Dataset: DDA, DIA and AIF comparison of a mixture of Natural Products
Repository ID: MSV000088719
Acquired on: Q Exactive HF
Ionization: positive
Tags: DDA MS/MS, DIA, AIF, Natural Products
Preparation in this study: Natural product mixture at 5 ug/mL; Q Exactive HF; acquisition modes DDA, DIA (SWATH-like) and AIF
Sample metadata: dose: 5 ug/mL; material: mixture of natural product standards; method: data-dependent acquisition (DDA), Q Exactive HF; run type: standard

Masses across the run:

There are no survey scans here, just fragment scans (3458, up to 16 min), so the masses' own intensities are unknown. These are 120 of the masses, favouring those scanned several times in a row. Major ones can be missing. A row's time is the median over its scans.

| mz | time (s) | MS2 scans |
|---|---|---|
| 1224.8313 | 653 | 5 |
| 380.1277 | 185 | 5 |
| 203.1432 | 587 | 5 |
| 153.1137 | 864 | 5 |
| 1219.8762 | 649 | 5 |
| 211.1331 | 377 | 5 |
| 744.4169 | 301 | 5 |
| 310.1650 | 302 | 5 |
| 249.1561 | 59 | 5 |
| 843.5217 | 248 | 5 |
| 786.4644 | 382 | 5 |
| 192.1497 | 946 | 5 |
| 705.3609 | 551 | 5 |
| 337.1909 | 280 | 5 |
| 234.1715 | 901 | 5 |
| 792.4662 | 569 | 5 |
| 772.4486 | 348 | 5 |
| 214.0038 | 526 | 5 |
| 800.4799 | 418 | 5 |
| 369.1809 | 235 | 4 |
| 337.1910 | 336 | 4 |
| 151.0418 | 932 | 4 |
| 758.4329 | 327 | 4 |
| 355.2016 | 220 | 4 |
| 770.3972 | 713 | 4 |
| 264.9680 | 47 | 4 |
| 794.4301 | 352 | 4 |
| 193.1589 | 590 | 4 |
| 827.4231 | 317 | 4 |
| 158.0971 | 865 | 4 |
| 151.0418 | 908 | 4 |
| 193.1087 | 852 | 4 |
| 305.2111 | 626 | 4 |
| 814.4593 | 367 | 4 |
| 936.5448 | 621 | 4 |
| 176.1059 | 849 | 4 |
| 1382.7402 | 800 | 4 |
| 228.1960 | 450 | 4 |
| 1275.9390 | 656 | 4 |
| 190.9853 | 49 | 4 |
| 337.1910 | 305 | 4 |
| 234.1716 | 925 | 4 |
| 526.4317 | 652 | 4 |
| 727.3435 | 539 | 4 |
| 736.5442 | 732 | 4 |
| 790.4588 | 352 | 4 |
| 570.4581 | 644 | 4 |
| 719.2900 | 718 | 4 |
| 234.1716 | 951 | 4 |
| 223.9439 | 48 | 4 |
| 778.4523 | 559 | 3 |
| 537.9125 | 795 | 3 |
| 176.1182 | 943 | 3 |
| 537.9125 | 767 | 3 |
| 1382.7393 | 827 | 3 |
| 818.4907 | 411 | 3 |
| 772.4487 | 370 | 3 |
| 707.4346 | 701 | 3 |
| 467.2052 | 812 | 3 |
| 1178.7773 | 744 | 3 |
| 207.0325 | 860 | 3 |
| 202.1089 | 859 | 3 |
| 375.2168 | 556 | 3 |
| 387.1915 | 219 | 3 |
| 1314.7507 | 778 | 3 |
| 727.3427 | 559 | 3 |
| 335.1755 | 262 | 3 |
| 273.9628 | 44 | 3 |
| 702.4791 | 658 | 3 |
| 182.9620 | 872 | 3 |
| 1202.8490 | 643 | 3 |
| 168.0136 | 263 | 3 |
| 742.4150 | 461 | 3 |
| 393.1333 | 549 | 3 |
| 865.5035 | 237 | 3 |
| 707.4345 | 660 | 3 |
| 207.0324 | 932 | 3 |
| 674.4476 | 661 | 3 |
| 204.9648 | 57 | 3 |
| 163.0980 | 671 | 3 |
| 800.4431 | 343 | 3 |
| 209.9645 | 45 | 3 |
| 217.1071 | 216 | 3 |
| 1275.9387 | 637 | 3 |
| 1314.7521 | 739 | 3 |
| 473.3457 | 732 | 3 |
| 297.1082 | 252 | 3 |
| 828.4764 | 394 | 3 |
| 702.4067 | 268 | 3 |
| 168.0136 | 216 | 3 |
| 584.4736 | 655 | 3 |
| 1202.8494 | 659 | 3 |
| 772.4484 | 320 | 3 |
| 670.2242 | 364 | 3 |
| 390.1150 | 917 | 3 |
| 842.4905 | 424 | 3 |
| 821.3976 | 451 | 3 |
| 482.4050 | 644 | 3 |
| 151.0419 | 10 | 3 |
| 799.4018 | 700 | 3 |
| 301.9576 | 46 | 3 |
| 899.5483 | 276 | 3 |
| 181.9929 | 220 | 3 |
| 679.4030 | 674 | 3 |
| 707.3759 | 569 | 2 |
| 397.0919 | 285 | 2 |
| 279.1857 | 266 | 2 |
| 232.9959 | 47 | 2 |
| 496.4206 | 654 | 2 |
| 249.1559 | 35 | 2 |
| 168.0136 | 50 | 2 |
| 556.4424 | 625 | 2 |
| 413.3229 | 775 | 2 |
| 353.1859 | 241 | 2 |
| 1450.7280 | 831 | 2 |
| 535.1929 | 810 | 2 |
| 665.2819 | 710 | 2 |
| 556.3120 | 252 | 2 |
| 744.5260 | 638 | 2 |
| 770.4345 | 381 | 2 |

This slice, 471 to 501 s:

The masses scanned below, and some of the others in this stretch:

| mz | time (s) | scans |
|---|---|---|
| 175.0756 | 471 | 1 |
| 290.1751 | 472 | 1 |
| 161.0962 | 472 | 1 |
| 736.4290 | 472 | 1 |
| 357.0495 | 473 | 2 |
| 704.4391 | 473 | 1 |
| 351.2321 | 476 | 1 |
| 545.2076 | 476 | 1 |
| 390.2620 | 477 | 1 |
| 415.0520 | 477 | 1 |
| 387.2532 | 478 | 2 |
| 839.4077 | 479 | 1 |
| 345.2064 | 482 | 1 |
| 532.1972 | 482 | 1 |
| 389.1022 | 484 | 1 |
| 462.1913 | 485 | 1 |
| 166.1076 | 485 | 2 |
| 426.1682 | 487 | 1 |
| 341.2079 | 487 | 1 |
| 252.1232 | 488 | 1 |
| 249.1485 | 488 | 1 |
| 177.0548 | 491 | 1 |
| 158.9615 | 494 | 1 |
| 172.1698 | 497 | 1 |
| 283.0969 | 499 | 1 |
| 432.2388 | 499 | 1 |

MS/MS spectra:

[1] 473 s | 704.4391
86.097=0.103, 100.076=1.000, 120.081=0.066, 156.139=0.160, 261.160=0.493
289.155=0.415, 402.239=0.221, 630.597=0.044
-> Likely formula C40H57N5O6 ([M+H]+, ion C40H58N5O6+). (p = 0.95). Likely class: Polypeptides.
Peaks: 402.239 C22H32N3O4+ | 289.155 C16H21N2O3+ | 261.160 C15H21N2O2+ | 156.139 C9H18NO+ | 120.081 C8H10N+ | 100.076 C5H10NO+ | 86.097 C5H12N+
Ranked candidates: C=C(C)C(=O)C(CC(C)C)NC(=O)C(Cc1ccccc1)NC(=O)C(CC(C)C)NC(=O)C(CCc1ccccc1)NC(=O)CN1CCOCC1 as [M+H]+ (0.46) | CC(C)CC(NC(=O)C(CCc1ccccc1)NC(=O)CN1CCOCC1)C(=O)NC(Cc1ccccc1)C(=O)NC(CC(C)C)C(=O)C(C)(C)O as [M+H-H2O]+ (0.14) | other (0.40)

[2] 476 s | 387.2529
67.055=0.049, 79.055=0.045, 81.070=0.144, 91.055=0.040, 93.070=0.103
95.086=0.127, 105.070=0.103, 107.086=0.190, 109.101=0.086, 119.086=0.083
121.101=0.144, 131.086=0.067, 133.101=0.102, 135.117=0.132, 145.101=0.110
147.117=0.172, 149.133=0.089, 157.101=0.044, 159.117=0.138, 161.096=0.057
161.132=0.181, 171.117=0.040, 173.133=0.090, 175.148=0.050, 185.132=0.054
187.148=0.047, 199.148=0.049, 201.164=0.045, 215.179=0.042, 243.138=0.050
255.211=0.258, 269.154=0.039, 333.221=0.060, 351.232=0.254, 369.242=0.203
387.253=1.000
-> C24H34O4, seen as [M+H]+. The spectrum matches Bufalin, c1oc(=O)ccc1C1CCC2(O)C3CCC4CC(O)CCC4(C)C3CCC12C (MSI level 2). Compound class: Lipids and lipid-like molecules / Steroids and steroid derivatives.
Peaks: 387.253 C24H35O4+ (precursor) | 369.242 C24H33O3+ | 351.232 C24H31O2+ | 333.221 C24H29O+ | 269.154 C18H21O2+ | 255.211 C19H27+ | 243.138 C16H19O2+ | 215.179 C16H23+ | 201.164 C15H21+ | 199.148 C15H19+ | 187.148 C14H19+ | 185.132 C14H17+ | 175.148 C13H19+ | 173.133 C13H17+ | 171.117 C13H15+ | 161.132 C12H17+ | 161.096 C11H13O+ | 159.117 C12H15+ | 157.101 C12H13+ | 149.133 C11H17+ | 147.117 C11H15+ | 145.101 C11H13+ | 135.117 C10H15+ | 133.101 C10H13+ | 131.086 C10H11+ | 121.101 C9H13+ | 119.086 C9H11+ | 109.101 C8H13+ | 107.086 C8H11+ | 105.070 C8H9+ | 95.086 C7H11+ | 93.070 C7H9+ | 81.070 C6H9+ | 79.055 C6H7+ | 67.055 C5H7+

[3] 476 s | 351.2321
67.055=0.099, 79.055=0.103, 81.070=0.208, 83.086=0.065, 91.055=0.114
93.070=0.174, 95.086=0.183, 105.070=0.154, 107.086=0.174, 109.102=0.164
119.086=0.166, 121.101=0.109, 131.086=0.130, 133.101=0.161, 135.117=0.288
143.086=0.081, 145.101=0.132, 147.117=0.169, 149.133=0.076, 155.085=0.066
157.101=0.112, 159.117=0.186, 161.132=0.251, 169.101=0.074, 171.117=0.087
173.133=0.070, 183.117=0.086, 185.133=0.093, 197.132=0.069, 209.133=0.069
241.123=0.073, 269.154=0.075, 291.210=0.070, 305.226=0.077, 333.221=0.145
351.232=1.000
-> Appears at about the same time as scan 2, and together they fit one molecule, C24H34O4, as [M+H]+ there and [M+H-2H2O]+ here. So this ion is probably C24H31O2+.
Peaks: 351.232 C24H31O2+ (precursor) | 333.221 C24H29O+ | 305.226 C23H29+ | 269.154 C18H21O2+ | 241.123 C16H17O2+ | 209.133 C16H17+ | 197.132 C15H17+ | 185.133 C14H17+ | 183.117 C14H15+ | 173.133 C13H17+ | 171.117 C13H15+ | 169.101 C13H13+ | 161.132 C12H17+ | 159.117 C12H15+ | 157.101 C12H13+ | 155.085 C12H11+ | 149.133 C11H17+ | 147.117 C11H15+ | 145.101 C11H13+ | 143.086 C11H11+ | 135.117 C10H15+ | 133.101 C10H13+ | 131.086 C10H11+ | 121.101 C9H13+ | 119.086 C9H11+ | 109.102 C8H13+ | 107.086 C8H11+ | 105.070 C8H9+ | 95.086 C7H11+ | 93.070 C7H9+ | 91.055 C7H7+ | 83.086 C6H11+ | 81.070 C6H9+ | 79.055 C6H7+ | 67.055 C5H7+

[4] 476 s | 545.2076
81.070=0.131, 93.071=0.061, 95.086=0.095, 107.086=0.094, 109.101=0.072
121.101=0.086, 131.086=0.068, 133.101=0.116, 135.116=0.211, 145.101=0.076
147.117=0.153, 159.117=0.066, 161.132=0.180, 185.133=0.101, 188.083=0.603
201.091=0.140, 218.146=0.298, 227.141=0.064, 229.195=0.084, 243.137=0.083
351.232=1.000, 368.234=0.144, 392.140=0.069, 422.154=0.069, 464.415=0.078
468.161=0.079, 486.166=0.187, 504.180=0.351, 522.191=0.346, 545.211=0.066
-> Low-mass fragments fit 159.117 C12H15+, 145.101 C11H13+, 133.101 C10H13+, 131.086 C10H11+, 121.101 C9H13+, 109.101 C8H13+, 107.086 C8H11+, 95.086 C7H11+, 93.071 C7H9+, 81.070 C6H9+. No confident formula. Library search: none.

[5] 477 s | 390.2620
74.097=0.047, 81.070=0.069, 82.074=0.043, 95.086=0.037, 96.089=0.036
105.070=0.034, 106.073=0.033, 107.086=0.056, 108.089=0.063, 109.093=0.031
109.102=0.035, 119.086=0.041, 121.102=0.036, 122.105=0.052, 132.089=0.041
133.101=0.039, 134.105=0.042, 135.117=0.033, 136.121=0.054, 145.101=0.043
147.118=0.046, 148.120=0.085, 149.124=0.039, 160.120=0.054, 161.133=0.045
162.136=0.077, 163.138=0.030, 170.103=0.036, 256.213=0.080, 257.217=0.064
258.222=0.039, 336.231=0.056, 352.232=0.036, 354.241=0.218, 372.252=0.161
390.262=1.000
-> Tentative composition C21H37NNaO4+. (p = 0.57).
Peaks: 390.262 C21H37NNaO4+ (precursor) | 372.252 C21H35NNaO3+ | 258.222 C18H28N+ | 161.133 C12H17+ | 147.118 C11H15+ | 145.101 C11H13+ | 135.117 C10H15+ | 133.101 C10H13+ | 121.102 C9H13+ | 119.086 C9H11+ | 109.102 C8H13+ | 107.086 C8H11+ | 105.070 C8H9+ | 95.086 C7H11+ | 81.070 C6H9+ | 74.097 C4H12N+

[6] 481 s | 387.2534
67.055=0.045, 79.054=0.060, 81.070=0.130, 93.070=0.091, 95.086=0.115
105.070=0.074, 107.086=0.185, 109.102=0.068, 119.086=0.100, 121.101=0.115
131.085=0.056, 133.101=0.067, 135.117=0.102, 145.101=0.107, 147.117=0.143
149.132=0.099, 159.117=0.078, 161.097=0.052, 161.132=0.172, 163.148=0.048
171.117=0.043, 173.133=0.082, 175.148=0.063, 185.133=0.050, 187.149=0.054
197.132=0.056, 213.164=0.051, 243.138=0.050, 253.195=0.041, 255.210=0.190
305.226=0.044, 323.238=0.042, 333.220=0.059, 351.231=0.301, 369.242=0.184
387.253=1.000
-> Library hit: Bufalin; C24H34O4; [M+H]+; CC12CCC(O)CC1CCC1C2CCC2(C)C(c3ccc(=O)oc3)CCC12O. Compound class: Lipids and lipid-like molecules / Steroids and steroid derivatives.
Peaks: 387.253 C24H35O4+ (precursor) | 351.231 C24H31O2+ | 323.238 C23H31O+ | 255.210 C19H27+ | 253.195 C19H25+ | 243.138 C16H19O2+ | 213.164 C16H21+ | 197.132 C15H17+ | 187.149 C14H19+ | 185.133 C14H17+ | 175.148 C13H19+ | 173.133 C13H17+ | 171.117 C13H15+ | 161.132 C12H17+ | 161.097 C11H13O+ | 159.117 C12H15+ | 149.132 C11H17+ | 147.117 C11H15+ | 145.101 C11H13+ | 135.117 C10H15+ | 133.101 C10H13+ | 131.085 C10H11+ | 121.101 C9H13+ | 119.086 C9H11+ | 109.102 C8H13+ | 107.086 C8H11+ | 105.070 C8H9+ | 95.086 C7H11+ | 93.070 C7H9+ | 81.070 C6H9+ | 79.054 C6H7+ | 67.055 C5H7+

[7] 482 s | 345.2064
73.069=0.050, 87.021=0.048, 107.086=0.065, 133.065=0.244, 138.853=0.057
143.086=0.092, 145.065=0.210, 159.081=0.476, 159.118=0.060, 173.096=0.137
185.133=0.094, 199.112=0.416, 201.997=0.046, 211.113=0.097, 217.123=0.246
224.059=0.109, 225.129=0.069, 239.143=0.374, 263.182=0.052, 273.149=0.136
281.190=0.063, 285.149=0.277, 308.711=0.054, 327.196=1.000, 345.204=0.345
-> Composition C21H29O4+; not identified further. (p = 1.00).
Peaks: 345.204 C21H29O4+ (precursor) | 327.196 C21H27O3+ | 285.149 C18H21O3+ | 281.190 C20H25O+ | 273.149 C17H21O3+ | 239.143 C17H19O+ | 217.123 C14H17O2+ | 199.112 C14H15O+ | 185.133 C14H17+ | 173.096 C12H13O+ | 159.118 C12H15+ | 159.081 C11H11O+ | 145.065 C10H9O+ | 143.086 C11H11+ | 133.065 C9H9O+ | 107.086 C8H11+

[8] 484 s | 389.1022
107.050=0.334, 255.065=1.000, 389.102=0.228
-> Likely formula C23H16O6 ([M+H]+, ion C23H17O6+). (p = 0.99). Likely class: Isoflavonoids.
Peaks: 389.102 C23H17O6+ (precursor) | 255.065 C15H11O4+ | 107.050 C7H7O+

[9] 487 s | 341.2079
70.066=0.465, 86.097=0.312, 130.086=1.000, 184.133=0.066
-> Likely formula C17H28N2O5 ([M+H]+, ion C17H29N2O5+). (p = 0.98). Likely class: Carboxylic acids and derivatives.
Peaks: 184.133 C10H18NO2+ | 130.086 C6H12NO2+ | 86.097 C5H12N+ | 70.066 C4H8N+

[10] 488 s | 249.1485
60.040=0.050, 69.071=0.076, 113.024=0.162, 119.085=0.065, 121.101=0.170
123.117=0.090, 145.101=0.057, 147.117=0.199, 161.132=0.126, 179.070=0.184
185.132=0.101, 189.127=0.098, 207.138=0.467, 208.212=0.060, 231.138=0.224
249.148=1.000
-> Composition C15H21O3+; not identified further. (p = 1.00).
Peaks: 249.148 C15H21O3+ (precursor) | 231.138 C15H19O2+ | 207.138 C13H19O2+ | 179.070 C10H11O3+ | 161.132 C12H17+ | 147.117 C11H15+ | 145.101 C11H13+ | 123.117 C9H15+ | 121.101 C9H13+ | 119.085 C9H11+ | 113.024 C5H5O3+ | 69.071 C5H9+

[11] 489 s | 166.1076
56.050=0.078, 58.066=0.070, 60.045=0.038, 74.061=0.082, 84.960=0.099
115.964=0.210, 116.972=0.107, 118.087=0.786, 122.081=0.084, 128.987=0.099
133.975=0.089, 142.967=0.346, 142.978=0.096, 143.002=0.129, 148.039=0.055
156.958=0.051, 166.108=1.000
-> Composition C6H16NO4+; not identified further.

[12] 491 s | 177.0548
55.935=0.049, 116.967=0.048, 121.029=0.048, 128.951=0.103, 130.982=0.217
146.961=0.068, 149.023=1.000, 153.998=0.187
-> [M+H-H2O]+ of C10H10O4; best candidate, uncertain: Monoethyl phthalate, CCOC(=O)c1ccccc1C(=O)O. (p = 0.61).
Peaks: 149.023 C8H5O3+ | 121.029 C7H5O2+
Ranked candidates for C10H10O4 [M+H-H2O]+: Monoethyl phthalate, CCOC(=O)c1ccccc1C(=O)O (0.61) | other (0.39)

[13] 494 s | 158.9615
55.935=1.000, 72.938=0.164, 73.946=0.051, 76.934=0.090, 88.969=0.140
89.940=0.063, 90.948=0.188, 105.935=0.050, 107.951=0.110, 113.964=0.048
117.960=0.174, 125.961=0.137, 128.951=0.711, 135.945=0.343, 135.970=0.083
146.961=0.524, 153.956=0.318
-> Likely salt cluster ion. (p = 0.80)

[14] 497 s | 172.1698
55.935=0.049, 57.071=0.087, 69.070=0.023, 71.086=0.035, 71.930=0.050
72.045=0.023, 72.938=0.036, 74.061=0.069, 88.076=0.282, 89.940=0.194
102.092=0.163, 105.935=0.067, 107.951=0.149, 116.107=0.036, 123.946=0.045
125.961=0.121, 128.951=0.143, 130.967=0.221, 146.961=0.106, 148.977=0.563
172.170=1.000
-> Tentative composition C10H22NO+.

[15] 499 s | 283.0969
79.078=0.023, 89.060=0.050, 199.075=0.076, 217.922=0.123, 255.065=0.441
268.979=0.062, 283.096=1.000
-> Likely formula C17H14O4 ([M+H]+, ion C17H15O4+). (p = 0.96).
Peaks: 283.096 C17H15O4+ (precursor) | 255.065 C15H11O4+ | 199.075 C13H11O2+
Ranked candidates for C17H14O4 [M+H]+: 7-ethoxy-3-(4-hydroxyphenyl)chromen-4-one, CCOc1ccc2c(=O)c(-c3ccc(O)cc3)coc2c1 (0.21) | other (0.79)

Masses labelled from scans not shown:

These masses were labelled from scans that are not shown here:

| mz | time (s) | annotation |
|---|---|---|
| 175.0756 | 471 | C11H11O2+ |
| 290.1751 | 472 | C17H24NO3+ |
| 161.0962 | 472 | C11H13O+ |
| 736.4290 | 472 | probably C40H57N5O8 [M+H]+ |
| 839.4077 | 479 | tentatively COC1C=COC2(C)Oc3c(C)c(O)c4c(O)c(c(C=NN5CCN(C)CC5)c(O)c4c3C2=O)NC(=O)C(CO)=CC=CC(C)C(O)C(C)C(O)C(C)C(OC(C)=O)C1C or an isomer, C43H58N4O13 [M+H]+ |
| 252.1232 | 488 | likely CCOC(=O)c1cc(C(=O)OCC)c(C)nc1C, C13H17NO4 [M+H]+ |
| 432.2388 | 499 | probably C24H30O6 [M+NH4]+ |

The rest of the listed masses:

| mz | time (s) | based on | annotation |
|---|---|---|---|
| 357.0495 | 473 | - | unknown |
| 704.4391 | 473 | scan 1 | probably C40H57N5O6 [M+H]+ |
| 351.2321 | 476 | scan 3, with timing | probably [M+H-2H2O]+ of the molecule that gives 387.2532 (putatively Bufalin) |
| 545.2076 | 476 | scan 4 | unknown |
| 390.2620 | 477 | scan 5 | tentatively C21H37NNaO4+ |
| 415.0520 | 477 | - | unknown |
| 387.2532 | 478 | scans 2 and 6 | putatively Bufalin, C24H34O4 [M+H]+ |
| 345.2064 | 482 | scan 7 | C21H29O4+ |
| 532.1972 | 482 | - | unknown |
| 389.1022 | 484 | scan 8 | probably C23H16O6 [M+H]+ |
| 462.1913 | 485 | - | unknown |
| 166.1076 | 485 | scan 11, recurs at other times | probably C6H16NO4+ (perhaps background, or a peak's tail) |
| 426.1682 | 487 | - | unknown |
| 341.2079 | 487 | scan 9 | probably C17H28N2O5 [M+H]+ |
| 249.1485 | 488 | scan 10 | C15H21O3+ |
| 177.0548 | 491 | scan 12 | tentatively Monoethyl phthalate, C10H10O4 [M+H-H2O]+, usually a lab contaminant |
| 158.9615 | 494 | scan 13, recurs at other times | probably a salt cluster ion (perhaps background, or a peak's tail) |
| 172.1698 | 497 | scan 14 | tentatively C10H22NO+ |
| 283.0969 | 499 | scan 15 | probably C17H14O4 [M+H]+ |

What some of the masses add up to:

- At 478 s, 2 masses probably come from one molecule, putatively Bufalin (C24H34O4): 387.2532 [M+H]+ and 351.2321 [M+H-2H2O]+.